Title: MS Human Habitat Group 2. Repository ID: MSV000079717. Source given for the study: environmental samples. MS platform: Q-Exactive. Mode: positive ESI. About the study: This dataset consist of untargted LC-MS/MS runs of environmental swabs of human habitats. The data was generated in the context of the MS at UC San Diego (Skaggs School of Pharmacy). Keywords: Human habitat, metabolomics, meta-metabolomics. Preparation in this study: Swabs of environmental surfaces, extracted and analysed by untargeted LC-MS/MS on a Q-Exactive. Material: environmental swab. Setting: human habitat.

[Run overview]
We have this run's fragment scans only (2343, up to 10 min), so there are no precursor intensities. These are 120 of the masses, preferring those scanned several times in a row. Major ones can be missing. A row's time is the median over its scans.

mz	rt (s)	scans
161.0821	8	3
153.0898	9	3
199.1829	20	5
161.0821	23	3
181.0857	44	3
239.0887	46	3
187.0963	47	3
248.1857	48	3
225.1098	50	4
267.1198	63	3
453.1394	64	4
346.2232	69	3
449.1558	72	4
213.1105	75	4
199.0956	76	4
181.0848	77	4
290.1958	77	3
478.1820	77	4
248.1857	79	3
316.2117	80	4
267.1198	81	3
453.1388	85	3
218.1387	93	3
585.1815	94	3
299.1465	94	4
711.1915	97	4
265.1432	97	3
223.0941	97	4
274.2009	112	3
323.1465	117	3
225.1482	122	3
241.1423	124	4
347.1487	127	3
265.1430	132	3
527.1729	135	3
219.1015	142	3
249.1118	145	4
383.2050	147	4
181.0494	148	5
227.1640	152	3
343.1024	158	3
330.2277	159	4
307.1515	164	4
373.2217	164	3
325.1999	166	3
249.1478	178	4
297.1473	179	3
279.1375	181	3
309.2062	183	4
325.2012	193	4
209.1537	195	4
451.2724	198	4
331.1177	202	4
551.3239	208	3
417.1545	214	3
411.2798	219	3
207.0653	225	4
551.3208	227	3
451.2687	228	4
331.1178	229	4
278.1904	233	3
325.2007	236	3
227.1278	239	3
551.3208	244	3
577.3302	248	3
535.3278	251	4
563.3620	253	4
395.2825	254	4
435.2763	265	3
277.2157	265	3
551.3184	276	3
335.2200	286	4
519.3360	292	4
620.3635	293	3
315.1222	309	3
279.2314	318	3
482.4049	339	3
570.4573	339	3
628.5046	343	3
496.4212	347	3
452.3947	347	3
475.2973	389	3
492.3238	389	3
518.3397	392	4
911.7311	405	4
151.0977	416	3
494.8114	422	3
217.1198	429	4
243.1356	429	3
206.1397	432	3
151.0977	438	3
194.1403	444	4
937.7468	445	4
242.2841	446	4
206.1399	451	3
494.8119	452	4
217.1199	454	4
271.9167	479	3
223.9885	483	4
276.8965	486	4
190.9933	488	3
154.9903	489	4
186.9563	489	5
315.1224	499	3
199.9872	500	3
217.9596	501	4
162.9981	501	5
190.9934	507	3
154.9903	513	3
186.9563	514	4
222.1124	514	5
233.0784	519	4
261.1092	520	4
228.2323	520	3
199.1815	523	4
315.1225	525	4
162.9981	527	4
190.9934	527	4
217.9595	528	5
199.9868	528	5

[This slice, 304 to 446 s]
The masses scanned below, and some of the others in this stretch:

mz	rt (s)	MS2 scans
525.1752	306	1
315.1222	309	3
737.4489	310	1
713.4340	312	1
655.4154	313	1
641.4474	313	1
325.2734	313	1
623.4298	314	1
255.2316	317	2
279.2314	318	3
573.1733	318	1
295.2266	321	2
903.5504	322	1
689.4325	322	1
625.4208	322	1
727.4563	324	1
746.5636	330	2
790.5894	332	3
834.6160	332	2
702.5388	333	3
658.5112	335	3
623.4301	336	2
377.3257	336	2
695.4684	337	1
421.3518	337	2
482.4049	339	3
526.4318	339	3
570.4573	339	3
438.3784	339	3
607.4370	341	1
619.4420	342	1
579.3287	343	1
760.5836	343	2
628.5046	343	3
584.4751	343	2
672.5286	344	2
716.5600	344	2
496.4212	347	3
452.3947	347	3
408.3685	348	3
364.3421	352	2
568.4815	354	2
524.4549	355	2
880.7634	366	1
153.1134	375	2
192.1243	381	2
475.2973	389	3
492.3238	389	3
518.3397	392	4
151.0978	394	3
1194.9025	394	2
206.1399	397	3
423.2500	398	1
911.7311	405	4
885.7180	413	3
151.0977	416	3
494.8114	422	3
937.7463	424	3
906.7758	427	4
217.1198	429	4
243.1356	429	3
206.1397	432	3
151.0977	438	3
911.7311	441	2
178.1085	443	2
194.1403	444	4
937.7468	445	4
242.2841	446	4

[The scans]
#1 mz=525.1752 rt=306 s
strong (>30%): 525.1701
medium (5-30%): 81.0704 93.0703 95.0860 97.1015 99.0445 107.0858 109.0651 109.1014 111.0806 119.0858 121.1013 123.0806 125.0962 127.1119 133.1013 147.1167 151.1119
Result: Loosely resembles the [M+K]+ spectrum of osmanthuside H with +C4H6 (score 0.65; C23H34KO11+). Tentative formulas, best first: C28H29O10+, score 0.87. Under C28H29O10+: assigned product ions: 151.1119 C10H15O+, 147.1167 C11H15+, 133.1013 C10H13+, 127.1119 C8H15O+, 119.0858 C9H11+, 111.0806 C7H11O+, 109.1014 C8H13+, 109.0651 C7H9O+, 107.0858 C8H11+, 99.0445 C5H7O2+, 97.1015 C7H13+, 95.0860 C7H11+, 93.0703 C7H9+, 81.0704 C6H9+.

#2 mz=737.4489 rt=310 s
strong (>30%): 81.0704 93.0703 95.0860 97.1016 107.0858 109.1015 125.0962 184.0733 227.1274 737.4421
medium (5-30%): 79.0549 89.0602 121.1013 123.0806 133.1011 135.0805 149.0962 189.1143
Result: Tentative formulas, best first: C39H66N2O9P+, score 0.08. Fragments with one fitting formula: 133.1011 C10H13+, 109.1015 C8H13+, 107.0858 C8H11+, 97.1016 C7H13+, 95.0860 C7H11+, 93.0703 C7H9+, 89.0602 C4H9O2+, 81.0704 C6H9+. Possible markers: 89.0602 (polyethylene glycol unit).

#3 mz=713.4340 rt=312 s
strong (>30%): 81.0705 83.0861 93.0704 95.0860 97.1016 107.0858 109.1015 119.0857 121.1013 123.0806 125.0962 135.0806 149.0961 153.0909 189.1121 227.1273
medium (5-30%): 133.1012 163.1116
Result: Fragments with one fitting formula: 163.1116 C11H15O+, 133.1012 C10H13+, 119.0857 C9H11+, 109.1015 C8H13+, 107.0858 C8H11+, 97.1016 C7H13+, 95.0860 C7H11+, 93.0704 C7H9+, 81.0705 C6H9+.

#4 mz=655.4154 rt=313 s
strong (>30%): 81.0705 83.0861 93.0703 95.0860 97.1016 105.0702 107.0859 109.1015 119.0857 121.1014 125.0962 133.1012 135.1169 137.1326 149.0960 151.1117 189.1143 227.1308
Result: Tentative formulas, best first: C34H59N2O10+, score 0.44. Fragments with one fitting formula: 151.1117 C10H15O+, 137.1326 C10H17+, 135.1169 C10H15+, 133.1012 C10H13+, 119.0857 C9H11+, 109.1015 C8H13+, 107.0859 C8H11+, 105.0702 C8H9+, 97.1016 C7H13+, 95.0860 C7H11+, 93.0703 C7H9+, 83.0861 C6H11+, 81.0705 C6H9+.

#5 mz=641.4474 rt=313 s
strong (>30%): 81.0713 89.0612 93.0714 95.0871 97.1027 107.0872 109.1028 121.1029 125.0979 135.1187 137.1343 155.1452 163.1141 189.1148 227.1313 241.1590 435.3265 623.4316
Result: Best ion formula, uncertain: C32H65O12+. The call may need more than this one scan. Much of the strong signal is not assigned to this ion.

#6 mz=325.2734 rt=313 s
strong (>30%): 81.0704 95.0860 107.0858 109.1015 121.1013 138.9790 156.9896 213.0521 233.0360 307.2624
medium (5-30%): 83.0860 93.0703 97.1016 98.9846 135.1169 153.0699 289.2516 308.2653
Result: C20H37O3+; most likely C20H36O3 as [M+H]+. No structure assigned.
Fragment ions: 81.0704: C6H9+ | 83.0860: C6H11+ | 93.0703: C7H9+ | 95.0860: C7H11+ | 97.1016: C7H13+ | 107.0858: C8H11+ | 109.1015: C8H13+ | 135.1169: C10H15+ loss of C10H22O3 | 307.2624: C20H35O2+ loss of H2O

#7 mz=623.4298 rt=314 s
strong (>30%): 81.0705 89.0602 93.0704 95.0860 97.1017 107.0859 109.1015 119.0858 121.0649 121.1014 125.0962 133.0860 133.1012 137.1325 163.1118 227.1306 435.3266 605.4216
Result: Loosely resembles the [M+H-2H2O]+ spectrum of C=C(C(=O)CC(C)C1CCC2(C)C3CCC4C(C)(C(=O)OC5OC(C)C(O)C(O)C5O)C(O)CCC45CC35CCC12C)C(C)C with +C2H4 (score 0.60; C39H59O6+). Fragments with one fitting formula: 163.1118 C11H15O+, 137.1325 C10H17+, 133.1012 C10H13+, 133.0860 C6H13O3+, 121.0649 C8H9O+, 119.0858 C9H11+, 109.1015 C8H13+, 107.0859 C8H11+, 97.1017 C7H13+, 95.0860 C7H11+, 93.0704 C7H9+, 89.0602 C4H9O2+, 81.0705 C6H9+. Possible markers: 133.0860 (polyethylene glycol unit), 89.0602 (polyethylene glycol unit).

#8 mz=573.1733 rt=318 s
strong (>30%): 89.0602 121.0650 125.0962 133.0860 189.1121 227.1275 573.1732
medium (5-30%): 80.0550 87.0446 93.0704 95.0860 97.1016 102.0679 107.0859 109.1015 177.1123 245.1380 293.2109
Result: Best ion formula, uncertain: C30H30NaO10+. Another ion of the same compound would help confirm this.
Fragment ions: 87.0446: C4H7O2+ | 89.0602: C4H9O2+ | 93.0704: C7H9+ | 95.0860: C7H11+ | 97.1016: C7H13+ | 107.0859: C8H11+ | 109.1015: C8H13+ | 121.0650: C8H9O+ | 133.0860: C6H13O3+ | 177.1123: C8H17O4+ | 189.1121: C9H17O4+ | 227.1275: C12H19O4+ | 245.1380: C12H21O5+ | 573.1732: C30H30NaO10+ precursor

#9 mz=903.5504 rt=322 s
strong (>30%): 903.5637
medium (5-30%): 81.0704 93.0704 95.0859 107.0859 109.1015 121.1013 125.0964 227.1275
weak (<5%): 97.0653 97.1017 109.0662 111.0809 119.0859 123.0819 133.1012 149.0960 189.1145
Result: Fragments with one fitting formula: 133.1012 C10H13+, 119.0859 C9H11+, 111.0809 C7H11O+, 109.1015 C8H13+, 107.0859 C8H11+, 97.1017 C7H13+, 97.0653 C6H9O+, 95.0859 C7H11+, 93.0704 C7H9+, 81.0704 C6H9+.

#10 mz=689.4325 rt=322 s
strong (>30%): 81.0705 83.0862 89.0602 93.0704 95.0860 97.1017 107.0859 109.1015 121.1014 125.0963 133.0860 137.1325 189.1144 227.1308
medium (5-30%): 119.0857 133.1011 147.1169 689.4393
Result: Best ion formula, uncertain: C32H65O15+. The call may need more than this one scan.
Fragment ions: 81.0705: C6H9+ | 83.0862: C6H11+ | 89.0602: C4H9O2+ | 93.0704: C7H9+ | 95.0860: C7H11+ | 97.1017: C7H13+ | 107.0859: C8H11+ | 109.1015: C8H13+ | 119.0857: C9H11+ | 133.0860: C6H13O3+ | 133.1011: C10H13+ | 137.1325: C10H17+ | 147.1169: C11H15+ | 689.4393: C32H65O15+ precursor
Possible structures for C32H64O15 [M+H]+ (probability): C=CCOCCOCCOCCOCCOCCOCCOCCOCCOCCOCCOCCOCCOCCOCCOC 0.24 | other 0.76

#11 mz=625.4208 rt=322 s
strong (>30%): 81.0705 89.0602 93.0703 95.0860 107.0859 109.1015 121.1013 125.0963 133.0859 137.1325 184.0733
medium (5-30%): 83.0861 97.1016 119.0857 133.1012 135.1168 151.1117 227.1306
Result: Fragments with one fitting formula: 151.1117 C10H15O+, 137.1325 C10H17+, 135.1168 C10H15+, 133.1012 C10H13+, 133.0859 C6H13O3+, 119.0857 C9H11+, 109.1015 C8H13+, 107.0859 C8H11+, 97.1016 C7H13+, 95.0860 C7H11+, 93.0703 C7H9+, 89.0602 C4H9O2+, 81.0705 C6H9+. Possible markers: 133.0859 (polyethylene glycol unit), 89.0602 (polyethylene glycol unit).

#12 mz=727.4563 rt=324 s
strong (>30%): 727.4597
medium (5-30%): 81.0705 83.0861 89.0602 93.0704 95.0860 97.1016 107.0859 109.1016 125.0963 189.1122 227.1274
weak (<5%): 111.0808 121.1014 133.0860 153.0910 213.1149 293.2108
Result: Best ion formula, uncertain: C37H68NaO12+. Another ion of the same compound would help confirm this.
Fragment ions: 81.0705: C6H9+ | 83.0861: C6H11+ | 89.0602: C4H9O2+ | 93.0704: C7H9+ | 95.0860: C7H11+ | 97.1016: C7H13+ | 107.0859: C8H11+ | 109.1016: C8H13+ | 111.0808: C7H11O+ | 133.0860: C6H13O3+ | 153.0910: C9H13O2+ | 189.1122: C9H17O4+ | 227.1274: C12H19O4+ | 293.2108: C18H29O3+ | 727.4597: C37H68NaO12+ precursor

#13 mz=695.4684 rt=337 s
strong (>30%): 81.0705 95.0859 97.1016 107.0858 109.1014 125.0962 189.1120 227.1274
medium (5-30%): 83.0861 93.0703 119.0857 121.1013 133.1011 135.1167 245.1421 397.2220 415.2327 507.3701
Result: Fragments with one fitting formula: 135.1167 C10H15+, 133.1011 C10H13+, 119.0857 C9H11+, 109.1014 C8H13+, 107.0858 C8H11+, 97.1016 C7H13+, 95.0859 C7H11+, 93.0703 C7H9+, 83.0861 C6H11+, 81.0705 C6H9+.

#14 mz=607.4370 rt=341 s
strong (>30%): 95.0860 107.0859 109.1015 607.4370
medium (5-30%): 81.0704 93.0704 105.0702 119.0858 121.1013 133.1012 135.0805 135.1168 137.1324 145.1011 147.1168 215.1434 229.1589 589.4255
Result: Tentative formulas, best first: C39H59O5+, score 0.52. Top candidate: [M+H]+ of C39H58O5. Under C39H59O5+: fragment formulas: 589.4255 C39H57O4+, 229.1589 C16H21O+, 215.1434 C15H19O+, 147.1168 C11H15+, 145.1011 C11H13+, 137.1324 C10H17+, 135.1168 C10H15+, 133.1012 C10H13+, 119.0858 C9H11+, 109.1015 C8H13+, 107.0859 C8H11+, 105.0702 C8H9+, 95.0860 C7H11+, 93.0704 C7H9+, 81.0704 C6H9+.

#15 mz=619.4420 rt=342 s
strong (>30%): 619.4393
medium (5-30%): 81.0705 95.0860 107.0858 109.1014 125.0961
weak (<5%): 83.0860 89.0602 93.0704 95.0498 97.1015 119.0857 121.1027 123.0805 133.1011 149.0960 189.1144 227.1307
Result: Fragments with one fitting formula: 133.1011 C10H13+, 119.0857 C9H11+, 109.1014 C8H13+, 107.0858 C8H11+, 97.1015 C7H13+, 95.0860 C7H11+, 93.0704 C7H9+, 89.0602 C4H9O2+, 83.0860 C6H11+, 81.0705 C6H9+. Possible markers: 89.0602 (polyethylene glycol unit).

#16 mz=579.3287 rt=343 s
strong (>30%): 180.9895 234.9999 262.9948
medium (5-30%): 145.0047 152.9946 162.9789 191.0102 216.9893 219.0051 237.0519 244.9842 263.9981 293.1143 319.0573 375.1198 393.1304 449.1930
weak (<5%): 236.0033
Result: Best ion formula, uncertain: C28H52O10P+.
Fragment ions: 145.0047: C5H6O3P+ | 152.9946: C3H6O5P+ | 162.9789: C4H4O5P+ | 180.9895: C4H6O6P+ | 191.0102: C6H8O5P+ | 216.9893: C7H6O6P+ | 219.0051: C7H8O6P+ | 234.9999: C7H8O7P+ | 237.0519: C8H14O6P+ | 244.9842: C8H6O7P+ | 262.9948: C8H8O8P+ | 293.1143: C12H22O6P+ | 393.1304: C16H26O9P+ loss of C12H26O | 449.1930: C20H34O9P+ loss of C8H18O

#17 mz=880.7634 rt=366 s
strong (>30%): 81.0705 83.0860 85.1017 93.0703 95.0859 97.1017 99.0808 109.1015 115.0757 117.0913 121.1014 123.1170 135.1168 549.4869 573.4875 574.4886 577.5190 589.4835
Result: C53H102NO8+; most likely C53H98O8 as [M+NH4]+. No structure assigned.
Fragment ions: 81.0705: C6H9+ | 83.0860: C6H11+ | 85.1017: C6H13+ | 93.0703: C7H9+ | 95.0859: C7H11+ | 97.1017: C7H13+ | 99.0808: C6H11O+ | 109.1015: C8H13+ | 115.0757: C6H11O2+ | 117.0913: C6H13O2+ | 123.1170: C9H15+ | 135.1168: C10H15+ | 549.4869: C35H65O4+ | 577.5190: C37H69O4+

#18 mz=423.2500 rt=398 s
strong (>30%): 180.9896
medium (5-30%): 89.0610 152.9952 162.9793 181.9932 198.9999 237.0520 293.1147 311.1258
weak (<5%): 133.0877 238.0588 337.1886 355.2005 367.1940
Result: Likely dibutyl 2-dibutoxyphosphorylbutanedioate, CCCCOC(=O)CC(C(=O)OCCCC)P(=O)(OCCCC)OCCCC (C20H39O7P, [M+H]+).
Fragment ions: 152.9952: C3H6O5P+ | 162.9793: C4H4O5P+ | 180.9896: C4H6O6P+ | 198.9999: C4H8O7P+ | 237.0520: C8H14O6P+ loss of C12H26O | 293.1147: C12H22O6P+ loss of C8H18O | 311.1258: C12H24O7P+ loss of C8H16
Possible structures for C20H39O7P [M+H]+ (probability): dibutyl 2-dibutoxyphosphorylbutanedioate, CCCCOC(=O)CC(C(=O)OCCCC)P(=O)(OCCCC)OCCCC 0.74 | other 0.26

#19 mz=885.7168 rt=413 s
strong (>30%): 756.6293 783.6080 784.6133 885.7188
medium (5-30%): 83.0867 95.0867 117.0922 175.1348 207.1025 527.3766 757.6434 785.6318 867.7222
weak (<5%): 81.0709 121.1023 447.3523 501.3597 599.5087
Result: Best ion formula, uncertain: C53H98NaO8+. Another ion of the same compound would help confirm this.

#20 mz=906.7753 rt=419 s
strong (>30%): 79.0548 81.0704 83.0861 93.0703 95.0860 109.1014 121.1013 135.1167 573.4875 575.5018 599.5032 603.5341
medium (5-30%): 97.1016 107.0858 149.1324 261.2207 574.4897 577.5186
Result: Best ion formula, uncertain: C55H104NO8+.
Fragment ions: 79.0548: C6H7+ | 81.0704: C6H9+ | 83.0861: C6H11+ | 93.0703: C7H9+ | 95.0860: C7H11+ | 97.1016: C7H13+ | 107.0858: C8H11+ | 109.1014: C8H13+ | 135.1167: C10H15+ | 149.1324: C11H17+ | 261.2207: C18H29O+ | 573.4875: C37H65O4+ | 575.5018: C37H67O4+ | 577.5186: C37H69O4+ | 603.5341: C39H71O4+

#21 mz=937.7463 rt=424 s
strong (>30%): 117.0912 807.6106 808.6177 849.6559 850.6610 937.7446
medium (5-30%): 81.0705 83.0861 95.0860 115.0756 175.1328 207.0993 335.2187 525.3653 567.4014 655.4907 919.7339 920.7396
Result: C57H102NaO8+; most likely C57H102O8 as [M+Na]+. No structure assigned.
Fragment ions: 81.0705: C6H9+ | 83.0861: C6H11+ | 95.0860: C7H11+ | 115.0756: C6H11O2+ | 117.0912: C6H13O2+ | 175.1328: C9H19O3+ | 207.0993: C10H16NaO3+ | 335.2187: C18H32NaO4+ | 567.4014: C34H56NaO5+ | 655.4907: C39H68NaO6+ | 807.6106: C49H84NaO7+ loss of C8H18O | 808.6177: C49H85NaO7+• | 849.6559: C52H90NaO7+ loss of C5H12O | 919.7339: C57H100NaO7+ loss of H2O | 937.7446: C57H102NaO8+ precursor

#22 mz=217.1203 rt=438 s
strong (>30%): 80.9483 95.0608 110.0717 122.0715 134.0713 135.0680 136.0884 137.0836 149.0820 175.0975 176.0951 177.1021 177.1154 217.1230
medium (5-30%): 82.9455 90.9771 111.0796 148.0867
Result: Fragments with one fitting formula: 149.0820 C7H9N4+, 148.0867 C8H10N3+, 134.0713 C7H8N3+, 122.0715 C6H8N3+, 110.0717 C5H8N3+, 95.0608 C5H7N2+. Possible markers: 110.0717 (histidine immonium).

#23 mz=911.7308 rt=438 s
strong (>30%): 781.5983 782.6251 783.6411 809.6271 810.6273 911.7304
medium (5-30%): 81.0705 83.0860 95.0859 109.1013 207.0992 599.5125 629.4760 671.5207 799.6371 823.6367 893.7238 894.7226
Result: Best ion formula, uncertain: C55H100NaO8+. Another ion of the same compound would help confirm this.

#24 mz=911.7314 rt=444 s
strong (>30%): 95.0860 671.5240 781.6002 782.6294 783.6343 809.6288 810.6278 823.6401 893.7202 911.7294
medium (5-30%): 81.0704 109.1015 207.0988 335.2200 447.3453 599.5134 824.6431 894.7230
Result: Best ion formula, uncertain: C55H100NaO8+. Another ion of the same compound would help confirm this.

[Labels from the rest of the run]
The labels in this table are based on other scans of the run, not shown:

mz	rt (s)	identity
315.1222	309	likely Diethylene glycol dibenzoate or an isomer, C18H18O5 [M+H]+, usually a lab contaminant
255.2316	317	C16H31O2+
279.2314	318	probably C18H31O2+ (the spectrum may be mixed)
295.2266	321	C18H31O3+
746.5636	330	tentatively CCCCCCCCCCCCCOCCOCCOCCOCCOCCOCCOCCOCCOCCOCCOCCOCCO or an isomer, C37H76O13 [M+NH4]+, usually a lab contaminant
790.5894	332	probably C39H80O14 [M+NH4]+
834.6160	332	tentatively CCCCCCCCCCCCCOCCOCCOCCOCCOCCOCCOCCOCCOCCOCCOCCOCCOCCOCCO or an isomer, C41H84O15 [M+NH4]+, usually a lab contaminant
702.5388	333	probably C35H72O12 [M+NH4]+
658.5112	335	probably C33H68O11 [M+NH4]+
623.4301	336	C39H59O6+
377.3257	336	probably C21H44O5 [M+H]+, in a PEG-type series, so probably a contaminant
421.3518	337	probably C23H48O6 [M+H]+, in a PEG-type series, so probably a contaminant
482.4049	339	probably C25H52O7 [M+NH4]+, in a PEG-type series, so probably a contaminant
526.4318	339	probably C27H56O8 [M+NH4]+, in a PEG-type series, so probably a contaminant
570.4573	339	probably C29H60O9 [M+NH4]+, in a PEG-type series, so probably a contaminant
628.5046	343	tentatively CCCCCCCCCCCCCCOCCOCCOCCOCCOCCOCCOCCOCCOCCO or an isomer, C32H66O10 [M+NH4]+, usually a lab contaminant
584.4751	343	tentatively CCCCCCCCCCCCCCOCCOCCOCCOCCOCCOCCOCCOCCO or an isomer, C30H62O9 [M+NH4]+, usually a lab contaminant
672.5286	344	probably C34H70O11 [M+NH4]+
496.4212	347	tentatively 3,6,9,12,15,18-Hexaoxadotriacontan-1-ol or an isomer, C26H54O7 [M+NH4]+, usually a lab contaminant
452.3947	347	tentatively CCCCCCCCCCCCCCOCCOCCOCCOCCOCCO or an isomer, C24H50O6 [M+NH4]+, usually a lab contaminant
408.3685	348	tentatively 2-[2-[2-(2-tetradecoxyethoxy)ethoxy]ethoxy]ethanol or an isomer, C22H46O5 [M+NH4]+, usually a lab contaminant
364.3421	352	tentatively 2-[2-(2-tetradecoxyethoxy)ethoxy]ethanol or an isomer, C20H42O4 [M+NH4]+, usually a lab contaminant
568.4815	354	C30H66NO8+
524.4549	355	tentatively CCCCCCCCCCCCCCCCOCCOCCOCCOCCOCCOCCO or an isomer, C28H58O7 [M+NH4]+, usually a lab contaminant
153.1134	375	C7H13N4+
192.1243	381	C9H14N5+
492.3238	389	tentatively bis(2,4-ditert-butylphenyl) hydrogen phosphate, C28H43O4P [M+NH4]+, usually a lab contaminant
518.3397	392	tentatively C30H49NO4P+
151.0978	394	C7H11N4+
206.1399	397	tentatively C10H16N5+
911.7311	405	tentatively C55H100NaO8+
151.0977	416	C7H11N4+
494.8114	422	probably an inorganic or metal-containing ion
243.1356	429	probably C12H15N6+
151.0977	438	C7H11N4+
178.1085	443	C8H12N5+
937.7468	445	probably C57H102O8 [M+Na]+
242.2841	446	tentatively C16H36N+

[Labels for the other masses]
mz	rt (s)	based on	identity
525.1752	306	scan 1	not assigned
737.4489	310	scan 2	not assigned
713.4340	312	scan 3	not assigned
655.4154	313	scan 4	not assigned
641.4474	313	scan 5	tentatively C32H65O12+ (the spectrum may be mixed)
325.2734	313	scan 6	probably C20H36O3 [M+H]+
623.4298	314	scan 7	not assigned
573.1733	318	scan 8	tentatively C30H30NaO10+
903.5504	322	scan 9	not assigned
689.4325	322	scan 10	tentatively C32H65O15+
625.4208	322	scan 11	not assigned
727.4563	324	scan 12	tentatively C37H68NaO12+
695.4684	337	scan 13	not assigned
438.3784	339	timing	probably [M+NH4]+ of the molecule that gives 421.3518 (C23H48O6), in a PEG-type series, so probably a contaminant
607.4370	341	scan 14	not assigned
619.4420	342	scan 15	not assigned
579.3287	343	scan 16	tentatively C28H52O10P+
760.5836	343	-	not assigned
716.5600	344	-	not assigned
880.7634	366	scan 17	probably C53H98O8 [M+NH4]+
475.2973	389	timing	probably [M+H]+ of the molecule that gives 492.3238 (C28H43O4P), usually a lab contaminant
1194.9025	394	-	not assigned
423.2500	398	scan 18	likely dibutyl 2-dibutoxyphosphorylbutanedioate, C20H39O7P [M+H]+, usually a lab contaminant
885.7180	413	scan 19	tentatively C53H98NaO8+
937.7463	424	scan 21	probably C57H102O8 [M+Na]+
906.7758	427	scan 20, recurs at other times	tentatively C55H104NO8+ (perhaps background, or a peak's tail)
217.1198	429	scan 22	not assigned
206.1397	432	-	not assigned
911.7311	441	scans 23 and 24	tentatively C55H100NaO8+
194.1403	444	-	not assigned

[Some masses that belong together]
- At 337 s, 2 masses probably come from one molecule, C23H48O6, in a PEG-type series, so probably a contaminant: 421.3518 [M+H]+ and 438.3784 [M+NH4]+.
- At 389 s, 2 masses probably come from one molecule, tentatively bis(2,4-ditert-butylphenyl) hydrogen phosphate (C28H43O4P), usually a lab contaminant: 492.3238 [M+NH4]+ and 475.2973 [M+H]+.